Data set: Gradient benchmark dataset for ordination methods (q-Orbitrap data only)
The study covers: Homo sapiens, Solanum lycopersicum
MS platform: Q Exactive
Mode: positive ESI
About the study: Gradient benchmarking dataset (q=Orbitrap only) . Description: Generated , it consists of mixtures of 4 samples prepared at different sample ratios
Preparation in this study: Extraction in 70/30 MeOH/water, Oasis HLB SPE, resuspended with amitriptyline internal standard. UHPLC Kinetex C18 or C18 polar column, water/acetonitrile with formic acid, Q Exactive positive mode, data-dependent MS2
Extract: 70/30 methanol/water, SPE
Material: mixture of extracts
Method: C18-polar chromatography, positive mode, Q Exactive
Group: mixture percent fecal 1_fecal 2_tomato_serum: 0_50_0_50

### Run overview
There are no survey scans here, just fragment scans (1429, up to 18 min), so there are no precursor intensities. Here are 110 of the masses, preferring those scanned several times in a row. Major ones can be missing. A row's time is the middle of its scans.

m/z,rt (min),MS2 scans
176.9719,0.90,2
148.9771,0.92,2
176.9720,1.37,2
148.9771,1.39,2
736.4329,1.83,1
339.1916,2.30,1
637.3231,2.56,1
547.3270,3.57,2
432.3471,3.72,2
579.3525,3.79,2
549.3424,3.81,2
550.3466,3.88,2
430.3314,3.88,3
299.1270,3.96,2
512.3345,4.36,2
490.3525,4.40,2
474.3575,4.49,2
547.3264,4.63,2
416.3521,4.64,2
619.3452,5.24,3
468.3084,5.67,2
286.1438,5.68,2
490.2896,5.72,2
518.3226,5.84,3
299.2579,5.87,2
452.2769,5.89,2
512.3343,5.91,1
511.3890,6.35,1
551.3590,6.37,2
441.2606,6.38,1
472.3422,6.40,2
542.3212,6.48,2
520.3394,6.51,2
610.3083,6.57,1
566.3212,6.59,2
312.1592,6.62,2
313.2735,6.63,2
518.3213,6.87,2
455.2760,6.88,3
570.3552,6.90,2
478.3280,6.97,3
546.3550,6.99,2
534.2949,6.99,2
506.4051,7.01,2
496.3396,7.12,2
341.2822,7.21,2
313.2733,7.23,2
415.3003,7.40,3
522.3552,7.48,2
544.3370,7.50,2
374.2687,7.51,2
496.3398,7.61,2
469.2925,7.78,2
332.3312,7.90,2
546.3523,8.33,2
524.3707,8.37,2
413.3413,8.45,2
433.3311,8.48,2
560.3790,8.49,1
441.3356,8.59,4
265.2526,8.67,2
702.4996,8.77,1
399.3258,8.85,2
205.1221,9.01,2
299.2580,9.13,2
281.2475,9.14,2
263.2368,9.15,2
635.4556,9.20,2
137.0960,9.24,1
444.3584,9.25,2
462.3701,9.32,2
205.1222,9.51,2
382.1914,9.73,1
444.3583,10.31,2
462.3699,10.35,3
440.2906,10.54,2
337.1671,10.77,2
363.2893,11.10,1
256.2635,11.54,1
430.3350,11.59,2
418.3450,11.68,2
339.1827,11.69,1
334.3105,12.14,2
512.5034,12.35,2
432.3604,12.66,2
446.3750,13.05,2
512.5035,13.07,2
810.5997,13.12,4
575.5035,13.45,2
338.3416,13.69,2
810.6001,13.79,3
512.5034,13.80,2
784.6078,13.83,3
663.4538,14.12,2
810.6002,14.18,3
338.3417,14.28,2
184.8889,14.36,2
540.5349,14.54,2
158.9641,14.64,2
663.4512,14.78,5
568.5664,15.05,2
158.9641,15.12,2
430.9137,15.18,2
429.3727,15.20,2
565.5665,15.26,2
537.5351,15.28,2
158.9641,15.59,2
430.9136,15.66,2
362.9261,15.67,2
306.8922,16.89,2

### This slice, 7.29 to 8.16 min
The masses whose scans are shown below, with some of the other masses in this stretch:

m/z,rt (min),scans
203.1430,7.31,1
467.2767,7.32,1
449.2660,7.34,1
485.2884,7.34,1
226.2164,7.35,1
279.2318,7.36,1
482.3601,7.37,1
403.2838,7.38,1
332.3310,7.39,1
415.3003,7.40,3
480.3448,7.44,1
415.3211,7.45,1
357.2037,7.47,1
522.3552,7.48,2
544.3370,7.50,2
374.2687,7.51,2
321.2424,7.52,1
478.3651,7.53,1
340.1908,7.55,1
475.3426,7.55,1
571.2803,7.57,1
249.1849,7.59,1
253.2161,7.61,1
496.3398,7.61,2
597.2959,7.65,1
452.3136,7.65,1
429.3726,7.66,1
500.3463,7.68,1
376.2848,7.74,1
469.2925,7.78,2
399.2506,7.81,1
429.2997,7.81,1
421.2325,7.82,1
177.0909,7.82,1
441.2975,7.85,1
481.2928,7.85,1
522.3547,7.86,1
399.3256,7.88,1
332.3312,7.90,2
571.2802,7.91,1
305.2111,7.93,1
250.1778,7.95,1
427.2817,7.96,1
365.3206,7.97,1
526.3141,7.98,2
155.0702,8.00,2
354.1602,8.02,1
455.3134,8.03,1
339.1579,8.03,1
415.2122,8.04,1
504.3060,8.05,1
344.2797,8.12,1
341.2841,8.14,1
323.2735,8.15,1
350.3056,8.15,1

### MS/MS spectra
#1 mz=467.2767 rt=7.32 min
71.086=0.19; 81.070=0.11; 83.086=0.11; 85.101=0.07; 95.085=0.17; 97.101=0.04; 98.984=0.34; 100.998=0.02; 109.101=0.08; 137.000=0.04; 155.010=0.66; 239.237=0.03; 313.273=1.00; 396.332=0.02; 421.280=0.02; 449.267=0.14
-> Ion formula probably C22H44O8P+.
Annotated peaks:
- 71.086 = C5H11+
- 81.070 = C6H9+
- 83.086 = C6H11+
- 85.101 = C6H13+
- 95.085 = C7H11+
- 98.984 = H4O4P+
- 109.101 = C8H13+
- 137.000 = C3H6O4P+
- 155.010 = C3H8O5P+
- 313.273 = C19H37O3+
- 449.267 = C22H42O7P+ loss of H2O

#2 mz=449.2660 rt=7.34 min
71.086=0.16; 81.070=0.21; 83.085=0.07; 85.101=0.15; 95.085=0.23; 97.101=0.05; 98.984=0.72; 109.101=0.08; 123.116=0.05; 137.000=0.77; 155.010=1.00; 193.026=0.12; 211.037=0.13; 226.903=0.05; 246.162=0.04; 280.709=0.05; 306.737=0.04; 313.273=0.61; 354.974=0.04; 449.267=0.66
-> Candidate ion formulas, none certain: C22H42O7P+, score 0.60. If right, neutral C22H41O7P, [M+H]+. Under C22H42O7P+: fragment formulas: 313.273 C19H37O3+, 211.037 C6H12O6P+, 193.026 C6H10O5P+, 155.010 C3H8O5P+, 137.000 C3H6O4P+, 123.116 C9H15+, 109.101 C8H13+, 98.984 H4O4P+, 97.101 C7H13+, 95.085 C7H11+, 85.101 C6H13+, 83.085 C6H11+, 81.070 C6H9+, 71.086 C5H11+.

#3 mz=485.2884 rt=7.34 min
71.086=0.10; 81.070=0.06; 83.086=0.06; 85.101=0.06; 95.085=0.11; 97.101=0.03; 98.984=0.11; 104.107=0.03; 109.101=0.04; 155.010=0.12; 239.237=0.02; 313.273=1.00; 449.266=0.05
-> Level 3: C22H45O9P | [M+H]+ | LPG 16:0 or isomer.
Annotated peaks:
- 109.101 = C8H13+
- 155.010 = C3H8O5P+
- 239.237 = C16H31O+
- 313.273 = C19H37O3+
- 449.266 = C22H42O7P+ loss of 2 H2O

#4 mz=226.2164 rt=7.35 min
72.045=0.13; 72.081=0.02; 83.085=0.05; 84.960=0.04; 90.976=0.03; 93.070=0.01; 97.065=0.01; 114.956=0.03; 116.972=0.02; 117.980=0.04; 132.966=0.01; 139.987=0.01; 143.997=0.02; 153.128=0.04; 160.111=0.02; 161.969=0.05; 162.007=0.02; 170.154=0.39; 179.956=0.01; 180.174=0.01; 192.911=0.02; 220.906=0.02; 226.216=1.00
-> A weak lead: FA 10:1 amide of isobutylamine, C14H27NO, [M+H]+.
Annotated peaks:
- 72.045 = C3H6NO+
- 72.081 = C4H10N+
- 83.085 = C6H11+
- 153.128 = C10H17O+ loss of C4H11N
- 170.154 = C10H20NO+ loss of C4H8
- 226.216 = C14H28NO+ (precursor)

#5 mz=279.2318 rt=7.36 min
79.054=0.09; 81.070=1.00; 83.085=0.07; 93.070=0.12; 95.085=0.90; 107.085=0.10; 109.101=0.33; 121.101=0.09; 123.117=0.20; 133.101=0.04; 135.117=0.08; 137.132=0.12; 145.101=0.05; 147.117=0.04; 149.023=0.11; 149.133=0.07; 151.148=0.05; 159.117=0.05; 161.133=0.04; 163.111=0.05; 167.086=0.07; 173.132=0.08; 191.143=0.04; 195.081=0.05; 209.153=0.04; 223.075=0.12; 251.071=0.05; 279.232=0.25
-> Likely the lipid FA 18:3 (C18H30O2, [M+H]+).
Annotated peaks:
- 79.054 = C6H7+
- 81.070 = C6H9+
- 83.085 = C6H11+
- 93.070 = C7H9+
- 95.085 = C7H11+
- 107.085 = C8H11+
- 109.101 = C8H13+
- 121.101 = C9H13+
- 123.117 = C9H15+
- 135.117 = C10H15+
- 137.132 = C10H17+
- 145.101 = C11H13+
- 149.133 = C11H17+
- 151.148 = C11H19+
- 161.133 = C12H17+
- 163.111 = C11H15O+
- 191.143 = C13H19O+ loss of C5H12O
- 209.153 = C13H21O2+ loss of C5H10
- 279.232 = C18H31O2+ (precursor)

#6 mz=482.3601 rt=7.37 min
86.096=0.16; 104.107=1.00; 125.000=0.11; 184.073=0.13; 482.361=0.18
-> Likely the lipid LPC O-16:0 (C24H52NO6P, [M+H]+).
Annotated peaks:
- 86.096 = C5H12N+
- 104.107 = C5H14NO+
- 125.000 = C2H6O4P+
- 184.073 = C5H15NO4P+
- 482.361 = C24H53NO6P+ (precursor)

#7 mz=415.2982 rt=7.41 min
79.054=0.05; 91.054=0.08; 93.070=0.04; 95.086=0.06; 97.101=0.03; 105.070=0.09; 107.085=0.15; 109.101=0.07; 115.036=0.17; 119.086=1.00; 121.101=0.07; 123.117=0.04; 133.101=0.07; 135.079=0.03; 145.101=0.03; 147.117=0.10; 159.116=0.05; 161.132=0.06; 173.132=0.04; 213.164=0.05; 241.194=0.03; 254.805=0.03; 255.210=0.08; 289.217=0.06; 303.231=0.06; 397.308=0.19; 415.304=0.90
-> Fragments with one fitting formula: 159.116 C12H15+, 147.117 C11H15+, 133.101 C10H13+, 121.101 C9H13+, 119.086 C9H11+, 109.101 C8H13+, 107.085 C8H11+, 105.070 C8H9+, 95.086 C7H11+, 91.054 C7H7+, 79.054 C6H7+.

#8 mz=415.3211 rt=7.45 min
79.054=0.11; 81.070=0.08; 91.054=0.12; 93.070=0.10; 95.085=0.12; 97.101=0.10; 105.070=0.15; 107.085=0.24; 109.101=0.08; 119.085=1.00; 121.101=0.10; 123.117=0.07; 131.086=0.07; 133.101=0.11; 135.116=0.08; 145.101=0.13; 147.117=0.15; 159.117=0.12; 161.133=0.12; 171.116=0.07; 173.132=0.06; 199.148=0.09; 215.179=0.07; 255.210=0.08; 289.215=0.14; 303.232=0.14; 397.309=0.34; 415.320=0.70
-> [M+H-2H2O]+ of C27H46O5; a weak lead is trihydroxycholestanoic acid, CC(CCCC(C)C1CCC2C3C(O)CC4CC(O)CCC4(C)C3CC(O)C12C)C(=O)O or something close to it. Likely class: Steroids and steroid derivatives.
Annotated peaks:
- 79.054 = C6H7+
- 81.070 = C6H9+
- 91.054 = C7H7+
- 93.070 = C7H9+
- 95.085 = C7H11+
- 97.101 = C7H13+
- 105.070 = C8H9+
- 107.085 = C8H11+
- 109.101 = C8H13+
- 119.085 = C9H11+
- 121.101 = C9H13+
- 123.117 = C9H15+
- 131.086 = C10H11+
- 133.101 = C10H13+
- 135.116 = C10H15+
- 145.101 = C11H13+
- 147.117 = C11H15+
- 159.117 = C12H15+
- 161.133 = C12H17+
- 171.116 = C13H15+
- 173.132 = C13H17+
- 199.148 = C15H19+
- 215.179 = C16H23+
- 255.210 = C19H27+
- 289.215 = C19H29O2+
- 303.232 = C20H31O2+
- 397.309 = C27H41O2+ loss of H2O
- 415.320 = C27H43O3+ (precursor)
Candidates for C27H46O5 [M+H-2H2O]+, with the chance of each:
- trihydroxycholestanoic acid, CC(CCCC(C)C1CCC2C3C(O)CC4CC(O)CCC4(C)C3CC(O)C12C)C(=O)O: 0.08
- CCC1C(O)C2C(CC(O)C3(C)C(C(C)CC(C)C(=O)O)CCC23)C2(C)CCC(O)CC12: 0.03
- other: 0.89

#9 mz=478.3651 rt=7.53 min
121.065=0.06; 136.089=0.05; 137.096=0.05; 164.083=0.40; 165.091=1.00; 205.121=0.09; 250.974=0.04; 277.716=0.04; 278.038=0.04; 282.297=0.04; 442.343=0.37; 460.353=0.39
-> Fragments with one fitting formula: 165.091 C10H13O2+, 121.065 C8H9O+. Candidate ion formulas, none certain: C27H48N3O4+, score 0.10.

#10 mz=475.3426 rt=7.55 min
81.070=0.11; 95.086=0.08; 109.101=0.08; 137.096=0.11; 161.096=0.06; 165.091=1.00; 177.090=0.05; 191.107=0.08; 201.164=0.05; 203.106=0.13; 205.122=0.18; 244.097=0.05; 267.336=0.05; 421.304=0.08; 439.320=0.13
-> Likely formula C29H46O5 ([M+H]+, ion C29H47O5+).
Annotated peaks:
- 81.070 = C6H9+
- 95.086 = C7H11+
- 109.101 = C8H13+
- 137.096 = C9H13O+
- 161.096 = C11H13O+
- 165.091 = C10H13O2+
- 177.090 = C11H13O2+
- 191.107 = C12H15O2+
- 201.164 = C15H21+
- 203.106 = C13H15O2+
- 205.122 = C13H17O2+
- 439.320 = C29H43O3+ loss of 2 H2O

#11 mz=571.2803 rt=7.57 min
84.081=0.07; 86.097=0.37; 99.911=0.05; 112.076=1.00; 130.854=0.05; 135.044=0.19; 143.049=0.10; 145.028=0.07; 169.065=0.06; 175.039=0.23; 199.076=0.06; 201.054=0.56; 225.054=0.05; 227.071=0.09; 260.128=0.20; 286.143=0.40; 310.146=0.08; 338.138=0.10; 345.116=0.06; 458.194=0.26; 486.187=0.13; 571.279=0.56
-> Likely formula C34H38N2O6 ([M+H]+, ion C34H39N2O6+).
Annotated peaks:
- 84.081 = C5H10N+
- 86.097 = C5H12N+
- 112.076 = C6H10NO+
- 135.044 = C8H7O2+
- 143.049 = C10H7O+
- 145.028 = C9H5O2+
- 169.065 = C12H9O+
- 175.039 = C10H7O3+
- 199.076 = C13H11O2+
- 201.054 = C12H9O3+
- 225.054 = C14H9O3+
- 227.071 = C14H11O3+
- 260.128 = C15H18NO3+
- 286.143 = C17H20NO3+
- 338.138 = C20H20NO4+
- 571.279 = C34H39N2O6+ (precursor)
Candidates for C34H38N2O6 [M+H]+, with the chance of each:
- O=C(C1C=CC(c2ccc3c(c2)OCO3)C(C(=O)N2CCCCC2)C1C=Cc1ccc2c(c1)OCO2)N1CCCCC1: 0.18
- Pipercyclobutanamide A(rel), O=C(C=CC1C(C=Cc2ccc3c(c2)OCO3)C(C(=O)N2CCCCC2)C1c1ccc2c(c1)OCO2)N1CCCCC1: 0.09
- O=C(C1C=CC(c2ccc3c(c2)OCO3)C(C=Cc2ccc3c(c2)OCO3)C1C(=O)N1CCCCC1)N1CCCCC1: 0.09
- O=C(C=CC1C(c2ccc3c(c2)OCO3)C=CC(C(=O)N2CCCCC2)C1c1ccc2c(c1)OCO2)N1CCCCC1: 0.08
- O=C(C=CC1C(c2ccc3c(c2)OCO3)C(C=CC(=O)N2CCCCC2)C1c1ccc2c(c1)OCO2)N1CCCCC1: 0.03
- other: 0.53

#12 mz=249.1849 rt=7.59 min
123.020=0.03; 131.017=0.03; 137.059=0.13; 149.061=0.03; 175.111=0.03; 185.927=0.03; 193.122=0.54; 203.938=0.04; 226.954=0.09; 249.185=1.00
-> Tentatively 3',5'-Bis(tert-butyl)-4'-hydroxyacetophenone, CC(=O)c1cc(C(C)(C)C)c(O)c(C(C)(C)C)c1 (C16H24O2, [M+H]+).
Annotated peaks:
- 137.059 = C8H9O2+
- 175.111 = C12H15O+ loss of C4H10O
- 193.122 = C12H17O2+ loss of C4H8
- 249.185 = C16H25O2+ (precursor)
Candidates for C16H24O2 [M+H]+, with the chance of each:
- 3',5'-Bis(tert-butyl)-4'-hydroxyacetophenone, CC(=O)c1cc(C(C)(C)C)c(O)c(C(C)(C)C)c1: 0.55
- 1-(3,5-dibutyl-4-hydroxyphenyl)ethanone, CCCCc1cc(C(C)=O)cc(CCCC)c1O: 0.04
- other: 0.41

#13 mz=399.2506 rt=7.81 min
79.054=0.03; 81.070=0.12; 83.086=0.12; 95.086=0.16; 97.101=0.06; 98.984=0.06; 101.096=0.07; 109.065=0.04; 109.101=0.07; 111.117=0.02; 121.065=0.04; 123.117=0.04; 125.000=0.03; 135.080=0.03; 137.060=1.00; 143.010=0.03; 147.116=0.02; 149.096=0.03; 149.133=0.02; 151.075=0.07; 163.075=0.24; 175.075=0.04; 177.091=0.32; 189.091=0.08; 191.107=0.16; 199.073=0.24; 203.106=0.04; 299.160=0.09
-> [M+H]+ of C18H39O7P, probably Tri(butoxyethyl)phosphate, CCCCOCCOP(=O)(OCCOCCCC)OCCOCCCC. This scan alone may not settle the call.
Annotated peaks:
- 81.070 = C6H9+
- 83.086 = C6H11+
- 95.086 = C7H11+
- 97.101 = C7H13+
- 98.984 = H4O4P+
- 101.096 = C6H13O+ (*CCOCCCC)
- 109.101 = C8H13+
- 121.065 = C8H9O+
- 137.060 = C8H9O2+
- 151.075 = C9H11O2+
- 163.075 = C10H11O2+
- 177.091 = C11H13O2+
- 189.091 = C12H13O2+
- 191.107 = C12H15O2+
- 199.073 = C6H16O5P+
- 203.106 = C13H15O2+
Candidates for C18H39O7P [M+H]+, with the chance of each:
- Tri(butoxyethyl)phosphate, CCCCOCCOP(=O)(OCCOCCCC)OCCOCCCC: 0.85
- other: 0.15

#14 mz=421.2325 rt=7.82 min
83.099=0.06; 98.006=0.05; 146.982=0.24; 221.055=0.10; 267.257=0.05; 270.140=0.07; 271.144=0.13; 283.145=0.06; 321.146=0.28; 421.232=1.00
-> Appears at about the same time as scan 13, and the two masses fit one molecule, C18H39O7P, as [M+H]+ there and [M+Na]+ here. Tentatively Tri(butoxyethyl)phosphate, CCCCOCCOP(=O)(OCCOCCCC)OCCOCCCC (C18H39O7P, [M+Na]+).

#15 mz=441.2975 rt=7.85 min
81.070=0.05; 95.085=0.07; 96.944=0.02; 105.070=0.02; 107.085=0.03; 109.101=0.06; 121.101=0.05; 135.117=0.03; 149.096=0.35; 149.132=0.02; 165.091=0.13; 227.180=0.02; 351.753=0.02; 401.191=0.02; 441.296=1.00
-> Ion formula probably C26H42NaO4+.
Annotated peaks:
- 81.070 = C6H9+
- 95.085 = C7H11+
- 105.070 = C8H9+
- 107.085 = C8H11+
- 109.101 = C8H13+
- 121.101 = C9H13+
- 135.117 = C10H15+
- 149.096 = C10H13O+
- 149.132 = C11H17+
- 165.091 = C10H13O2+
- 227.180 = C17H23+
- 441.296 = C26H42NaO4+ (precursor)
Candidates for C26H42O4 [M+Na]+, with the chance of each:
- CCC1C(=O)C2C3CCC(C(C)CCC(=O)O)C3(C)CCC2C2(C)CCC(O)CC12: 0.04
- 11'-Carboxy-alpha-chromanol, Cc1c(C)c2c(c(C)c1O)CCC(C)(CCCC(C)CCCC(C)CCC(=O)O)O2: 0.04
- CCC1C(O)C2C3CCC(C(C)CCC(=O)O)C3(C)CC(=O)C2C2(C)CCCCC12: 0.03
- other: 0.89

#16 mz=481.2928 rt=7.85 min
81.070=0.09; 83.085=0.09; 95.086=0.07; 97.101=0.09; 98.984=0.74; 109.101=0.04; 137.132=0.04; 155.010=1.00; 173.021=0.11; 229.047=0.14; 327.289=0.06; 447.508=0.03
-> A weak lead: LPG O-17:2, C23H45O8P, [M+H]+.
Annotated peaks:
- 81.070 = C6H9+
- 83.085 = C6H11+
- 95.086 = C7H11+
- 97.101 = C7H13+
- 98.984 = H4O4P+
- 155.010 = C3H8O5P+
- 173.021 = C3H10O6P+
- 229.047 = C6H14O7P+
- 327.289 = C20H39O3+

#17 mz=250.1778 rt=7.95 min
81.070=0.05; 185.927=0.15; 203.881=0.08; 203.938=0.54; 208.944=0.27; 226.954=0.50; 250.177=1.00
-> Reads as inorganic or metal-containing ion.

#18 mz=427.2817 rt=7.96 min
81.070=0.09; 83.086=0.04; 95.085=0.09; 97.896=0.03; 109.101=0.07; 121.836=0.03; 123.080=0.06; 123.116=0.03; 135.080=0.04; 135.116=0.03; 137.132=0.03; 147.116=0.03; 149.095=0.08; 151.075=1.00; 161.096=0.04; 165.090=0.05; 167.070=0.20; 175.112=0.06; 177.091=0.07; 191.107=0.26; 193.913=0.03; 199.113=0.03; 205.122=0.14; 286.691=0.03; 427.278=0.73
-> Candidate ion formulas, none certain: C20H44O7P+, score 0.63; C25H40NaO4+, score 0.14. If right, neutral C20H43O7P, [M+H]+. Under C20H44O7P+: peaks explained: 205.122 C13H17O2+, 191.107 C12H15O2+, 177.091 C11H13O2+, 175.112 C12H15O+, 167.070 C9H11O3+, 165.090 C10H13O2+, 151.075 C9H11O2+, 149.095 C10H13O+, 135.080 C9H11O+, 123.080 C8H11O+, 109.101 C8H13+, 95.085 C7H11+, 81.070 C6H9+.

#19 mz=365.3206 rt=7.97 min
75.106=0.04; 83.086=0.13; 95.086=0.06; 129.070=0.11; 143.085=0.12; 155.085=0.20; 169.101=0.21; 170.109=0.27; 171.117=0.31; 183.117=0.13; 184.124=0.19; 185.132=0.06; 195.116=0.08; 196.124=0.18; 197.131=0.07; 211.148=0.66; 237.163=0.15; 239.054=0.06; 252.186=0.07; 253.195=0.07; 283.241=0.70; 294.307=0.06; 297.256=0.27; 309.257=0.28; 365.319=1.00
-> Ion formula probably C27H41+.
Annotated peaks:
- 83.086 = C6H11+
- 95.086 = C7H11+
- 129.070 = C10H9+
- 143.085 = C11H11+
- 155.085 = C12H11+
- 169.101 = C13H13+
- 170.109 = C13H14+•
- 171.117 = C13H15+
- 183.117 = C14H15+
- 184.124 = C14H16+•
- 185.132 = C14H17+
- 195.116 = C15H15+
- 196.124 = C15H16+•
- 211.148 = C16H19+
- 237.163 = C18H21+
- 253.195 = C19H25+
- 283.241 = C21H31+ loss of C6H10
- 309.257 = C23H33+ loss of C4H8
- 365.319 = C27H41+ (precursor)
Candidates, with the chance of each:
- Cc1cc2c(c3c1C(C(C)CCCC(C)C)CC3)CCC1CC(O)CCC21C as [M+H-H2O]+: 0.09
- Cc1c2c(cc3c1CCC1(C)C3CCC1C(C)CCCC(C)C)C=CCC2 as [M+H]+: 0.05
- other: 0.86

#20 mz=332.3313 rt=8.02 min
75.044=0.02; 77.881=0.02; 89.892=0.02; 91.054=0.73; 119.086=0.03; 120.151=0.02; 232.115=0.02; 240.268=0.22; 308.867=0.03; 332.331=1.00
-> Benzyl-dimethyl-tetradecylammonium, CCCCCCCCCCCCCC[N+](C)(C)Cc1ccccc1 or a close isomer (C23H42N, [M]+).
Annotated peaks:
- 91.054 = C7H7+
- 240.268 = C16H34N+ loss of C7H8
- 332.331 = C23H42N+ (precursor)

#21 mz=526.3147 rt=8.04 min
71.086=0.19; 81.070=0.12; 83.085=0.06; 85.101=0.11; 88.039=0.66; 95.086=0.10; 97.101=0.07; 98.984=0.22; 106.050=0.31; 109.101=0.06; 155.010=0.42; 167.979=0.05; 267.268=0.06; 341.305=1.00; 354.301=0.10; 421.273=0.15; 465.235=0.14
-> [M+H]+ of LPS 18:0, C24H48NO9P.
Annotated peaks:
- 71.086 = C5H11+
- 81.070 = C6H9+
- 83.085 = C6H11+
- 85.101 = C6H13+
- 88.039 = C3H6NO2+
- 95.086 = C7H11+
- 97.101 = C7H13+
- 98.984 = H4O4P+
- 106.050 = C3H8NO3+
- 109.101 = C8H13+
- 155.010 = C3H8O5P+
- 267.268 = C18H35O+
- 341.305 = C21H41O3+
- 354.301 = C21H40NO3+

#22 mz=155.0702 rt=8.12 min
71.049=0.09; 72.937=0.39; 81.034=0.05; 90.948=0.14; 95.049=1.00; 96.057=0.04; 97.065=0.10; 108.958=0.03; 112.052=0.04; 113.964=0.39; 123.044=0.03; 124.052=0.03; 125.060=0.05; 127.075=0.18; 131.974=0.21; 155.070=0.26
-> Ion formula C8H11O3+; adduct and structure open.
Annotated peaks:
- 71.049 = C4H7O+ loss of C4H4O2
- 81.034 = C5H5O+ loss of C3H6O2
- 95.049 = C6H7O+ loss of C2H4O2
- 97.065 = C6H9O+ loss of C2H2O2
- 125.060 = C7H9O2+ loss of CH2O
- 127.075 = C7H11O2+ loss of CO
- 155.070 = C8H11O3+ (precursor)

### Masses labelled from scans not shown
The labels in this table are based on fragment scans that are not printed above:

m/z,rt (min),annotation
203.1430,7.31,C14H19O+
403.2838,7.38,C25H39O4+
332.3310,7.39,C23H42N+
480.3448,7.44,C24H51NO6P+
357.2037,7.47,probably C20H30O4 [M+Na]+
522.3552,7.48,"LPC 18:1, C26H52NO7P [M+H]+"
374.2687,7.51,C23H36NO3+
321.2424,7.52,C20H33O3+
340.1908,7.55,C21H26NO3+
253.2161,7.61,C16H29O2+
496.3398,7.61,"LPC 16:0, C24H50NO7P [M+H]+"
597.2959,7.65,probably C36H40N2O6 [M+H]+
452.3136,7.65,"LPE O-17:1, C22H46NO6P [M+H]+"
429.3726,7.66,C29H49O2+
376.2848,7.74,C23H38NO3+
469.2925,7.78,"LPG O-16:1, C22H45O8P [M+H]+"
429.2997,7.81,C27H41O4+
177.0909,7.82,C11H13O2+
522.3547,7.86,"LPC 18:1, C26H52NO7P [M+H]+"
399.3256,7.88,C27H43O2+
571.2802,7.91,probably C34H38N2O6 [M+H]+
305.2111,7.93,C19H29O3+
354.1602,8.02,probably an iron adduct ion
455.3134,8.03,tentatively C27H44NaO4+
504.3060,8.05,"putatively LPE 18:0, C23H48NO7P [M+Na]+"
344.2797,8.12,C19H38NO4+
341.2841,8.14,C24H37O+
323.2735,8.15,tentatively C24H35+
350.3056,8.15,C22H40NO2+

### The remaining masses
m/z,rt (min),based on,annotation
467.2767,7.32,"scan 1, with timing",probably [M+H-H2O]+ of the molecule that gives 485.2884 (tentatively LPG 16:0 or an isomer)
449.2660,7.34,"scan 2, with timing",probably [M+H-2H2O]+ of the molecule that gives 485.2884 (tentatively LPG 16:0 or an isomer)
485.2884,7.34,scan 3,"tentatively LPG 16:0 or an isomer, C22H45O9P [M+H]+"
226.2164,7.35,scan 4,"tentatively FA 10:1 amide of isobutylamine, C14H27NO [M+H]+"
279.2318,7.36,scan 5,"likely FA 18:3, C18H30O2 [M+H]+"
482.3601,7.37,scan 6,"likely LPC O-16:0, C24H52NO6P [M+H]+"
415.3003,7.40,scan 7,unassigned
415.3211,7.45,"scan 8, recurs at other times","tentatively trihydroxycholestanoic acid or an isomer, C27H46O5 [M+H-2H2O]+ (perhaps background, or a peak's tail)"
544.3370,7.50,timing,probably [M+Na]+ of the molecule that gives 522.3552 (LPC 18:1)
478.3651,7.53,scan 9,unassigned
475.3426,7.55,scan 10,probably C29H46O5 [M+H]+
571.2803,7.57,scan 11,probably C34H38N2O6 [M+H]+
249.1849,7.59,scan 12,"tentatively 3',5'-Bis(tert-butyl)-4'-hydroxyacetophenone, C16H24O2 [M+H]+, usually a lab contaminant"
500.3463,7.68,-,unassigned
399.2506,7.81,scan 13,"likely Tri(butoxyethyl)phosphate, C18H39O7P [M+H]+, usually a lab contaminant"
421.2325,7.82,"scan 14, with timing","probably [M+Na]+ of the molecule that gives 399.2506 (likely Tri(butoxyethyl)phosphate), usually a lab contaminant"
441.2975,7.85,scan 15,tentatively C26H42NaO4+
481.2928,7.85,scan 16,"tentatively LPG O-17:2, C23H45O8P [M+H]+"
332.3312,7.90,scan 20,"Benzyl-dimethyl-tetradecylammonium or an isomer, C23H42N [M]+, usually a lab contaminant"
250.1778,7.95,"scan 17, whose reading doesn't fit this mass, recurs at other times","unassigned (perhaps background, or a peak's tail)"
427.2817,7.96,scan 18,unassigned
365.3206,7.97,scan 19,tentatively C27H41+
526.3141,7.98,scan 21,"LPS 18:0, C24H48NO9P [M+H]+"
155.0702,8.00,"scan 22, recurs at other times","C8H11O3+ (perhaps background, or a peak's tail)"
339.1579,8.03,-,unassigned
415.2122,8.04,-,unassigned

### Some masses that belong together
- At 7.34 min, 3 masses probably come from one molecule, tentatively LPG 16:0 or an isomer (C22H45O9P): 485.2884 [M+H]+, 467.2767 [M+H-H2O]+ and 449.2660 [M+H-2H2O]+.
- At 7.48 min, 2 masses probably come from one molecule, LPC 18:1 (C26H52NO7P): 522.3552 [M+H]+ and 544.3370 [M+Na]+.
- At 7.81 min, 2 masses probably come from one molecule, likely Tri(butoxyethyl)phosphate (C18H39O7P), usually a lab contaminant: 399.2506 [M+H]+ and 421.2325 [M+Na]+.